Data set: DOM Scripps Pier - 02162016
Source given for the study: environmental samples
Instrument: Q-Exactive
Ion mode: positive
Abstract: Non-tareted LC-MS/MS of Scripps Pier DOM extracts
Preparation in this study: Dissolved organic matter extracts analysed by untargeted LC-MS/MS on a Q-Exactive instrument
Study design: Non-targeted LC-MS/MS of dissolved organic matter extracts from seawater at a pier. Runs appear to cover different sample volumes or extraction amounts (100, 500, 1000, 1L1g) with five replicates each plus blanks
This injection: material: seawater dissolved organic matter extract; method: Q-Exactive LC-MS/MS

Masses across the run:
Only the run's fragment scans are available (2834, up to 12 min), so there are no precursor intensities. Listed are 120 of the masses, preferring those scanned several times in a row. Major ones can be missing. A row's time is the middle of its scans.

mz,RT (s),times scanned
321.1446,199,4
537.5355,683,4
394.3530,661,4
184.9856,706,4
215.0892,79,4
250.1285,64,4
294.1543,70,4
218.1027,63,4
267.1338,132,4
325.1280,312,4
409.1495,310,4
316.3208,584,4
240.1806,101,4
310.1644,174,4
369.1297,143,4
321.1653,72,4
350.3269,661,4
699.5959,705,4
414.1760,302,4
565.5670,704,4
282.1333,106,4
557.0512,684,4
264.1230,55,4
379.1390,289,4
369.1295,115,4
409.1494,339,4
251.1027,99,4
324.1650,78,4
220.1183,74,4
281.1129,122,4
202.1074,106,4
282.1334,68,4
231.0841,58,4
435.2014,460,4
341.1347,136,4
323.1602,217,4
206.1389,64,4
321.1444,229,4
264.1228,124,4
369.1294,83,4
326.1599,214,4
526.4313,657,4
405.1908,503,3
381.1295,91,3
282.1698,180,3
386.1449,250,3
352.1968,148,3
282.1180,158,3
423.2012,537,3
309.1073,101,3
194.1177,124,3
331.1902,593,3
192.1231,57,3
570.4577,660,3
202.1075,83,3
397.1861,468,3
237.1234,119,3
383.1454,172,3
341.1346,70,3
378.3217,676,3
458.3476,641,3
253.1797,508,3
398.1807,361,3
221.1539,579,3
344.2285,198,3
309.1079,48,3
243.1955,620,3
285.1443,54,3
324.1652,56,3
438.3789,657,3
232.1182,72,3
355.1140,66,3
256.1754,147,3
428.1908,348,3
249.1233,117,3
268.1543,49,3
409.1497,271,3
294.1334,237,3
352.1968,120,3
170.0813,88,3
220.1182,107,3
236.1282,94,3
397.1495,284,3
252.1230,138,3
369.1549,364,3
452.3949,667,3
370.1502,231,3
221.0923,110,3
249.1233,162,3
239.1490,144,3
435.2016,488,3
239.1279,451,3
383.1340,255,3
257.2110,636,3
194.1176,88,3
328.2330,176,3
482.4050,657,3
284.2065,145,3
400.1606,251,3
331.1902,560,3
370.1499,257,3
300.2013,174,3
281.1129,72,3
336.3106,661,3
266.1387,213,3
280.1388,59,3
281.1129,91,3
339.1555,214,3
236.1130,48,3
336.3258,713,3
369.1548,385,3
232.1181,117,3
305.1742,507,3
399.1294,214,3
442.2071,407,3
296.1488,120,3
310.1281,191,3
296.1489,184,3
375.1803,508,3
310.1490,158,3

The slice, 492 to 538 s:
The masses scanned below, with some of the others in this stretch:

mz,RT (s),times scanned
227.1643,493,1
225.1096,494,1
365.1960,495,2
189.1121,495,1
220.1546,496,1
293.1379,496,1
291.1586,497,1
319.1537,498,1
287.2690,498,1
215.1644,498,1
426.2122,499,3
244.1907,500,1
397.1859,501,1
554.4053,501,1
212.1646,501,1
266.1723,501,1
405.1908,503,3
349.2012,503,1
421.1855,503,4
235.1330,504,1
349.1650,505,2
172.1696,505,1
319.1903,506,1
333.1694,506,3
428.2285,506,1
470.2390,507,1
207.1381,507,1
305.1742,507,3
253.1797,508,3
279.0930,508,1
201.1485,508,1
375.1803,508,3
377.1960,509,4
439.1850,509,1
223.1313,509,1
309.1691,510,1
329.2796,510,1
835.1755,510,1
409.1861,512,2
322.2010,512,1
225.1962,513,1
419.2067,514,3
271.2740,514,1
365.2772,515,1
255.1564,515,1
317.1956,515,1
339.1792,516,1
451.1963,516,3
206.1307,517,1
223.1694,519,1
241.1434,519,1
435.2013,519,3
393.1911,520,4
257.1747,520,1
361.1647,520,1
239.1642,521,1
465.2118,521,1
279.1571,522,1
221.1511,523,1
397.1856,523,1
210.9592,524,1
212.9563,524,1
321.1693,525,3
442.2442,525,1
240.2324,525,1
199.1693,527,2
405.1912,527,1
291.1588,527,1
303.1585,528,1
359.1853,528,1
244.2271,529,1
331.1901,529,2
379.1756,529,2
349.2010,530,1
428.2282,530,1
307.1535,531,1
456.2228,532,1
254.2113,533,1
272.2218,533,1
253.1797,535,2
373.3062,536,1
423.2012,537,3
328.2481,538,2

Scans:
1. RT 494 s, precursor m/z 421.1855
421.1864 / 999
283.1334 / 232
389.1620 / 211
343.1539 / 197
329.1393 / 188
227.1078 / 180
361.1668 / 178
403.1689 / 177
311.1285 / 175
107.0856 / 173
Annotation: Assigned product ions: 343.1539 C20H23O5+, 329.1393 C19H21O5+, 283.1334 C18H19O3+, 227.1078 C15H15O2+. Likely formula C22H28O8 ([M+H]+, ion C22H29O8+).

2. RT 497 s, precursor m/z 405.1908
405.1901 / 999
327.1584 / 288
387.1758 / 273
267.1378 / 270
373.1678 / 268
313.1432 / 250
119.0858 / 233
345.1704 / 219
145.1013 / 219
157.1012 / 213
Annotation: Likely formula C22H28O7 ([M+H]+, ion C22H29O7+).

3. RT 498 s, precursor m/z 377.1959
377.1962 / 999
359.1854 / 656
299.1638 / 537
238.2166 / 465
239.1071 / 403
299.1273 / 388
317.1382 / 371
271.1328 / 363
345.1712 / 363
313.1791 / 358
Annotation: Peaks explained: 359.1854 C21H27O5+, 299.1638 C19H23O3+. Likely formula C21H28O6 ([M+H]+, ion C21H29O6+). Class: Prenol lipids.

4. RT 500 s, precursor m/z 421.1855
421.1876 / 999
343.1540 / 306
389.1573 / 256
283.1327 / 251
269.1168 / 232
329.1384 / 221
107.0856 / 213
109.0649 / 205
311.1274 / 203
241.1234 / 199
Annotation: Fragments: 343.1540 C20H23O5+, 283.1327 C18H19O3+. Likely formula C22H28O8 ([M+H]+, ion C22H29O8+).

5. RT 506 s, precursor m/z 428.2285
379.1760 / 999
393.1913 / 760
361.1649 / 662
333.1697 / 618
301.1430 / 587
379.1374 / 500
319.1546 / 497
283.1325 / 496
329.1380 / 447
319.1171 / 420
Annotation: Assigned product ions: 393.1913 C21H29O7+, 379.1760 C20H27O7+, 361.1649 C20H25O6+. Likely formula C21H30O8 ([M+NH4]+, ion C21H34NO8+).

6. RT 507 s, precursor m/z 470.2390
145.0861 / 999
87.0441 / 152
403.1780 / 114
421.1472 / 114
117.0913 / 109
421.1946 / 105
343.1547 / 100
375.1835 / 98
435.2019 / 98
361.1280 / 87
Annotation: Small ions: 145.0861 C7H13O3+, 117.0913 C6H13O2+, 87.0441 C4H7O2+.

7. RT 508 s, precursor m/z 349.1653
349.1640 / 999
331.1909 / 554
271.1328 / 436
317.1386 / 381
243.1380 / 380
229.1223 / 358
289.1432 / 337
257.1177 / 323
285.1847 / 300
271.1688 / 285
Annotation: Composition C19H25O6+; not identified further.

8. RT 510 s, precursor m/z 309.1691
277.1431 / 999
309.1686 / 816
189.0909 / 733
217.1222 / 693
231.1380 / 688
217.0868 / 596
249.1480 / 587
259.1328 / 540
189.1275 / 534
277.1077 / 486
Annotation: Assigned product ions: 277.1431 C16H21O4+, 189.0909 C12H13O2+. Composition C17H25O5+; not identified further.

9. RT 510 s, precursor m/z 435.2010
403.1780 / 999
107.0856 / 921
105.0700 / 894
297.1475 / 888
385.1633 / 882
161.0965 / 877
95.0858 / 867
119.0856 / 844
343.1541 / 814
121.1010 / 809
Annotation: Ion formula probably C23H31O8+.

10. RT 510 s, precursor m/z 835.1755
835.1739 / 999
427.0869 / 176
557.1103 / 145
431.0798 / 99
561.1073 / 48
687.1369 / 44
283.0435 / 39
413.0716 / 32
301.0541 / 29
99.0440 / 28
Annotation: Small ions: 99.0440 C5H7O2+.

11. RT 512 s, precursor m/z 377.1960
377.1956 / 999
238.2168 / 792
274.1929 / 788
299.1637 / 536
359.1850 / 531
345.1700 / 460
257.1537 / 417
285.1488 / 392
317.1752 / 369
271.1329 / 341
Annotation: Likely formula C21H28O6 ([M+H]+, ion C21H29O6+). Class: Prenol lipids.

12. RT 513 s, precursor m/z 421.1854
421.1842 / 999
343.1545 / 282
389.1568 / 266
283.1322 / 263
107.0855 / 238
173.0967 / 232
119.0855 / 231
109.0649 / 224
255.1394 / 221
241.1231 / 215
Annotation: Assigned ions: 343.1545 C20H23O5+, 283.1322 C18H19O3+, 173.0967 C12H13O+, 107.0855 C8H11+. Ion formula probably C22H29O8+.

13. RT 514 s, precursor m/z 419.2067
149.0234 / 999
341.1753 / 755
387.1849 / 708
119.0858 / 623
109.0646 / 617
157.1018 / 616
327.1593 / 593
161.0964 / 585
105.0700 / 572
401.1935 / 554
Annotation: Assigned ions: 341.1753 C21H25O4+, 149.0234 C8H5O3+. Ion formula probably C23H31O7+.

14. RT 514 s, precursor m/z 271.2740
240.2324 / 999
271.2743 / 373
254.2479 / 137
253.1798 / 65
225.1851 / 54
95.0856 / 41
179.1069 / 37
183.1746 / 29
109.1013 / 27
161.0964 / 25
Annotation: Likely formula C16H34N2O ([M+H]+, ion C16H35N2O+).

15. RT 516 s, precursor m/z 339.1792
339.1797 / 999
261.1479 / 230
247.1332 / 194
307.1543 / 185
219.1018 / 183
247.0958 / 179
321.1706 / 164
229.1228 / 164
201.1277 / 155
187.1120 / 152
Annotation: Fragments: 307.1543 C17H23O5+, 261.1479 C16H21O3+, 247.1332 C15H19O3+. Composition C18H27O6+; not identified further.

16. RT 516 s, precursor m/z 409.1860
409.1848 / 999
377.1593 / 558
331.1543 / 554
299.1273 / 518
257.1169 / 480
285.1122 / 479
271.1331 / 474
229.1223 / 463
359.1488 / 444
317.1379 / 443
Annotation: Ion formula probably C21H29O8+.

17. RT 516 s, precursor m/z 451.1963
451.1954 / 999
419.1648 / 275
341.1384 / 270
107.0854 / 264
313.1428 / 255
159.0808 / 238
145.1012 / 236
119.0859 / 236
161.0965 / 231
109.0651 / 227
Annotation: Ion formula probably C23H31O9+.

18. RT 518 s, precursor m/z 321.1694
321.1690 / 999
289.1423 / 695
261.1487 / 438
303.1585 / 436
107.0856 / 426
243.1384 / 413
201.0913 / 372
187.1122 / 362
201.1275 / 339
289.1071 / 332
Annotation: Likely formula C18H24O5 ([M+H]+, ion C18H25O5+).

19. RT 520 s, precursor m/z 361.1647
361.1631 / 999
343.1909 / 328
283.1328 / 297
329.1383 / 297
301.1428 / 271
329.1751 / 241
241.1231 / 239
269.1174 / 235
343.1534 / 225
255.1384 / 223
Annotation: Composition C20H25O6+; not identified further.

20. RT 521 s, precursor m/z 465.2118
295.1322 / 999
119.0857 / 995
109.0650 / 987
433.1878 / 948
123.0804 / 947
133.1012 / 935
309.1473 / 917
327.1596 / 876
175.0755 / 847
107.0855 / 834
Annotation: Ion formula probably C24H33O9+.
Possible structures for C24H32O9 [M+H]+ (probability): 0.17 Renillafoulin A, CC(=O)OC1CCC(C)=CC2OC(=O)C(C)C2(O)C(OC(C)=O)C2C(C)(O)C(=O)C=CC12C | 0.83 other

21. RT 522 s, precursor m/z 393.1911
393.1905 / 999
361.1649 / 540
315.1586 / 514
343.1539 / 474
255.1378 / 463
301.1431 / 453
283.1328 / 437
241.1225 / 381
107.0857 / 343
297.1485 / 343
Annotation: Likely formula C21H28O7 ([M+H]+, ion C21H29O7+).

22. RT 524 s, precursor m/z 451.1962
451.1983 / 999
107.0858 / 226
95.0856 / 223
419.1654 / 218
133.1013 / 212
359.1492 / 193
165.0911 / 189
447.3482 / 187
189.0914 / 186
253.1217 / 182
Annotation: Ion formula probably C23H31O9+.

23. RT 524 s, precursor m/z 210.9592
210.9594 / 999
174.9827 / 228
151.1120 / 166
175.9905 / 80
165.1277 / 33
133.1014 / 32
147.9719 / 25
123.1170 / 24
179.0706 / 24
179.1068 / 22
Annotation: Likely formula C6H5Cl3N2 ([M+H]+, ion C6H6Cl3N2+).

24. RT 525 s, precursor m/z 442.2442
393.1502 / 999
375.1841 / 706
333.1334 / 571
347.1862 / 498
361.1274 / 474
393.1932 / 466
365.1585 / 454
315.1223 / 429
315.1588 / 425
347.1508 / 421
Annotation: No confident match or formula.

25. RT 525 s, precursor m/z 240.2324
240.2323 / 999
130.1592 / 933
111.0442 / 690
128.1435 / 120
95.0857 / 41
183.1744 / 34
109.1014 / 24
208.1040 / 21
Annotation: Composition C15H30NO+; not identified further.

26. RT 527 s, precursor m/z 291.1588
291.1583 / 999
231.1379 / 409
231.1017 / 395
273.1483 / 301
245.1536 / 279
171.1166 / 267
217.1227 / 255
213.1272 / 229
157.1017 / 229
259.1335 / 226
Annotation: Assigned product ions: 231.1379 C15H19O2+, 231.1017 C14H15O3+. Composition C17H23O4+; not identified further.

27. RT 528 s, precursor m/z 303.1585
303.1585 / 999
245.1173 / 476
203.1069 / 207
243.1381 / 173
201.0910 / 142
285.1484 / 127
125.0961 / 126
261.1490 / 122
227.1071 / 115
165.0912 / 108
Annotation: Assigned product ions: 245.1173 C15H17O3+, 203.1069 C13H15O2+. Composition C18H23O4+; not identified further.

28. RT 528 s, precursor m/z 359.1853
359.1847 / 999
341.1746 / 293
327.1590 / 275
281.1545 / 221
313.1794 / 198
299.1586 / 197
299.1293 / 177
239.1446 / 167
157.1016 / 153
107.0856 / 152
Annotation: Fragments: 341.1746 C21H25O4+, 327.1590 C20H23O4+. Composition C21H27O5+; not identified further.

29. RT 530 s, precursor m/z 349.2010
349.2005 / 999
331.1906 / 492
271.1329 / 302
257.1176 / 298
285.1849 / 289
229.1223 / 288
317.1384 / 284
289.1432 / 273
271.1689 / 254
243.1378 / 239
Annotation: Fragments: 331.1906 C20H27O4+, 271.1329 C17H19O3+. Composition C20H29O5+; not identified further.

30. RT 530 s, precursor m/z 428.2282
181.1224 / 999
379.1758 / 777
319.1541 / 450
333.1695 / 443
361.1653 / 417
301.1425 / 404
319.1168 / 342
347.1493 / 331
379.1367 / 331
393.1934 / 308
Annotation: Assigned product ions: 379.1758 C20H27O7+, 319.1541 C18H23O5+, 181.1224 C11H17O2+. Likely formula C21H30O8 ([M+NH4]+, ion C21H34NO8+).

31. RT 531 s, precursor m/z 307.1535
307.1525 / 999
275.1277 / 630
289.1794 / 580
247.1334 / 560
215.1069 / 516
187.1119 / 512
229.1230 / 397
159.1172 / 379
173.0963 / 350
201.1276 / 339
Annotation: Composition C17H23O5+; not identified further.

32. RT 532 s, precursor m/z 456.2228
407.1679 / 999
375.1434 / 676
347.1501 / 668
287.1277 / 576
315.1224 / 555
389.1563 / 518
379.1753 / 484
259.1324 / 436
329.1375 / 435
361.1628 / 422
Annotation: No annotation.

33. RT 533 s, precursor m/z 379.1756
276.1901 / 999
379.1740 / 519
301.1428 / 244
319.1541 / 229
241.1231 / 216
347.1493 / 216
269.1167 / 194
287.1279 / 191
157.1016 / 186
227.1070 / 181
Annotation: Fragment formulas: 319.1541 C18H23O5+, 301.1428 C18H21O4+, 241.1231 C16H17O2+. Ion formula probably C20H27O7+.

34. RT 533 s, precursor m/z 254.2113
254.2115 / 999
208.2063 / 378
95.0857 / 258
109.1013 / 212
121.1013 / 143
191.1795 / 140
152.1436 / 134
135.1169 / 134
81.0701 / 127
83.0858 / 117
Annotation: Peaks explained: 208.2063 C14H26N+, 121.1013 C9H13+, 109.1013 C8H13+, 95.0857 C7H11+. Composition C15H28NO2+; not identified further.

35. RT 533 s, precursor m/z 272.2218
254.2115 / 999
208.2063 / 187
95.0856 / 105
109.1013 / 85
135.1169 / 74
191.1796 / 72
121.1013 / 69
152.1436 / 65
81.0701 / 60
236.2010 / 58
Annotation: Peaks explained: 254.2115 C15H28NO2+, 208.2063 C14H26N+, 109.1013 C8H13+, 95.0856 C7H11+. Likely formula C15H29NO3 ([M+H]+, ion C15H30NO3+).
Possible structures for C15H29NO3 [M+H]+ (probability): 0.16 15-amino-15-oxopentadecanoic acid, NC(=O)CCCCCCCCCCCCCC(=O)O (in silico) | 0.84 other

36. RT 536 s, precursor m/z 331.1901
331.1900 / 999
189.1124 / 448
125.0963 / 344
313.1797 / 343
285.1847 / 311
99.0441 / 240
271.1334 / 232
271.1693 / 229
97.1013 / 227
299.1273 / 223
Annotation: Composition C20H27O4+; not identified further.

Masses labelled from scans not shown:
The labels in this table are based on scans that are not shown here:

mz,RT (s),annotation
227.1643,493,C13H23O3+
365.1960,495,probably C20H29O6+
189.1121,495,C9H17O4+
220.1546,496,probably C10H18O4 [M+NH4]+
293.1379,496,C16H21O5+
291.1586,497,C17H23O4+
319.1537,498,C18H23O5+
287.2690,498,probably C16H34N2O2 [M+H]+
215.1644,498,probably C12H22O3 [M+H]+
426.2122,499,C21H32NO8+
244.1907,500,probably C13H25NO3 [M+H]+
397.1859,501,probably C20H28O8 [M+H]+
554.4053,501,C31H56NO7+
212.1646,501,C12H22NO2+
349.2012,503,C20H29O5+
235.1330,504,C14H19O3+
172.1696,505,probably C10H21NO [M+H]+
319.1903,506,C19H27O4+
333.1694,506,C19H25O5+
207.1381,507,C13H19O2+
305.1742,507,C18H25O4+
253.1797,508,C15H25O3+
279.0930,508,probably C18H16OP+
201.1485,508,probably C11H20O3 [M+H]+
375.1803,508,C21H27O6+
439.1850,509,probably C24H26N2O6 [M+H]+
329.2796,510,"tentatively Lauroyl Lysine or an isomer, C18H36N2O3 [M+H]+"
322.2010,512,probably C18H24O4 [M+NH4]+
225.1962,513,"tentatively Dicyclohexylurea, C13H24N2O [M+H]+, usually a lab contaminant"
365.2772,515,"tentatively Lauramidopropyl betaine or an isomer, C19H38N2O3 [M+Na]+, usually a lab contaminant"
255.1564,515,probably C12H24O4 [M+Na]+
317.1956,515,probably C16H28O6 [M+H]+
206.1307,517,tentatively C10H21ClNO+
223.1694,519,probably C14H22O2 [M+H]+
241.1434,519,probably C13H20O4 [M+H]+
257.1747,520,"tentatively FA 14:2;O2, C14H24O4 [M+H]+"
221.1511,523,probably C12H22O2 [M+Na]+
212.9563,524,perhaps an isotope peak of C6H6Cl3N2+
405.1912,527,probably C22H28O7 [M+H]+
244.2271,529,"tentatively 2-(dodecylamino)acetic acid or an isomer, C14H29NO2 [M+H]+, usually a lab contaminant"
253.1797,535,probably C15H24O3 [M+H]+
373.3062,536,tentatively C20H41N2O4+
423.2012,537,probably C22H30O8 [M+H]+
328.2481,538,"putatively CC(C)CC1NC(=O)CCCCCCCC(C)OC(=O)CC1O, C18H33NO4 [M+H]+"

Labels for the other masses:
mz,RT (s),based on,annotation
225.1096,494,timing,probably [M+Na]+ of the molecule that gives 220.1546 (C10H18O4)
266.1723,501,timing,probably [M+Na]+ of the molecule that gives 244.1907 (C13H25NO3)
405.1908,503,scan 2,probably C22H28O7 [M+H]+
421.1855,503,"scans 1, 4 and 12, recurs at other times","probably C22H28O8 [M+H]+ (perhaps background, or a peak's tail)"
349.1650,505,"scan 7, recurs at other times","C19H25O6+ (perhaps background, or a peak's tail)"
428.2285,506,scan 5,probably C21H30O8 [M+NH4]+
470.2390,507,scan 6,unknown
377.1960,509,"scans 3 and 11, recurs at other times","probably C21H28O6 [M+H]+ (perhaps background, or a peak's tail)"
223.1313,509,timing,probably [M+Na]+ of the molecule that gives 201.1485 (C11H20O3)
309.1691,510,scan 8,C17H25O5+
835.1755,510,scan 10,unknown
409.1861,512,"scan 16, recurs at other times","tentatively C21H29O8+ (perhaps background, or a peak's tail)"
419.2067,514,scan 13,tentatively C23H31O7+
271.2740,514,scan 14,probably C16H34N2O [M+H]+
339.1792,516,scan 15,C18H27O6+
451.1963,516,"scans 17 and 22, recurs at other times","tentatively C23H31O9+ (perhaps background, or a peak's tail)"
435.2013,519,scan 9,tentatively C23H31O8+
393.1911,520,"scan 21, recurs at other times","probably C21H28O7 [M+H]+ (perhaps background, or a peak's tail)"
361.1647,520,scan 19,C20H25O6+
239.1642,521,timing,probably [M+H-H2O]+ of the molecule that gives 257.1747 (tentatively FA 14:2;O2)
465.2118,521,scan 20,tentatively C24H33O9+
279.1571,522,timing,probably [M+Na]+ of the molecule that gives 257.1747 (tentatively FA 14:2;O2)
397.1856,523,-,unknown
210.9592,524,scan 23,probably C6H5Cl3N2 [M+H]+
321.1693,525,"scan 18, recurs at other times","probably C18H24O5 [M+H]+ (perhaps background, or a peak's tail)"
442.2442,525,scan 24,unknown
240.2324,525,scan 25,C15H30NO+
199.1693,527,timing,probably [M+H]+ of the molecule that gives 221.1511 (C12H22O2)
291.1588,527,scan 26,C17H23O4+
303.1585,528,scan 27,C18H23O4+
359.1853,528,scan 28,C21H27O5+
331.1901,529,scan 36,C20H27O4+
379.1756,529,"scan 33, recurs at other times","tentatively C20H27O7+ (perhaps background, or a peak's tail)"
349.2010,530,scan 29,C20H29O5+
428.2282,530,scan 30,probably C21H30O8 [M+NH4]+
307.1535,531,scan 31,C17H23O5+
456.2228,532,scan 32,unknown
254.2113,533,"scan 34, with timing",probably [M+H-H2O]+ of the molecule that gives 272.2218 (C15H29NO3)
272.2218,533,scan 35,probably C15H29NO3 [M+H]+

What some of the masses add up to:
- At 496 s, 2 masses probably come from one molecule, C10H18O4: 220.1546 [M+NH4]+ and 225.1096 [M+Na]+.
- At 500 s, 2 masses probably come from one molecule, C13H25NO3: 244.1907 [M+H]+ and 266.1723 [M+Na]+.
- At 508 s, 2 masses probably come from one molecule, C11H20O3: 201.1485 [M+H]+ and 223.1313 [M+Na]+.
- At 520 s, 3 masses probably come from one molecule, tentatively FA 14:2;O2 (C14H24O4): 257.1747 [M+H]+, 279.1571 [M+Na]+ and 239.1642 [M+H-H2O]+.
- At 523 s, 2 masses probably come from one molecule, C12H22O2: 221.1511 [M+Na]+ and 199.1693 [M+H]+.
- At 533 s, 2 masses probably come from one molecule, C15H29NO3: 272.2218 [M+H]+ and 254.2113 [M+H-H2O]+.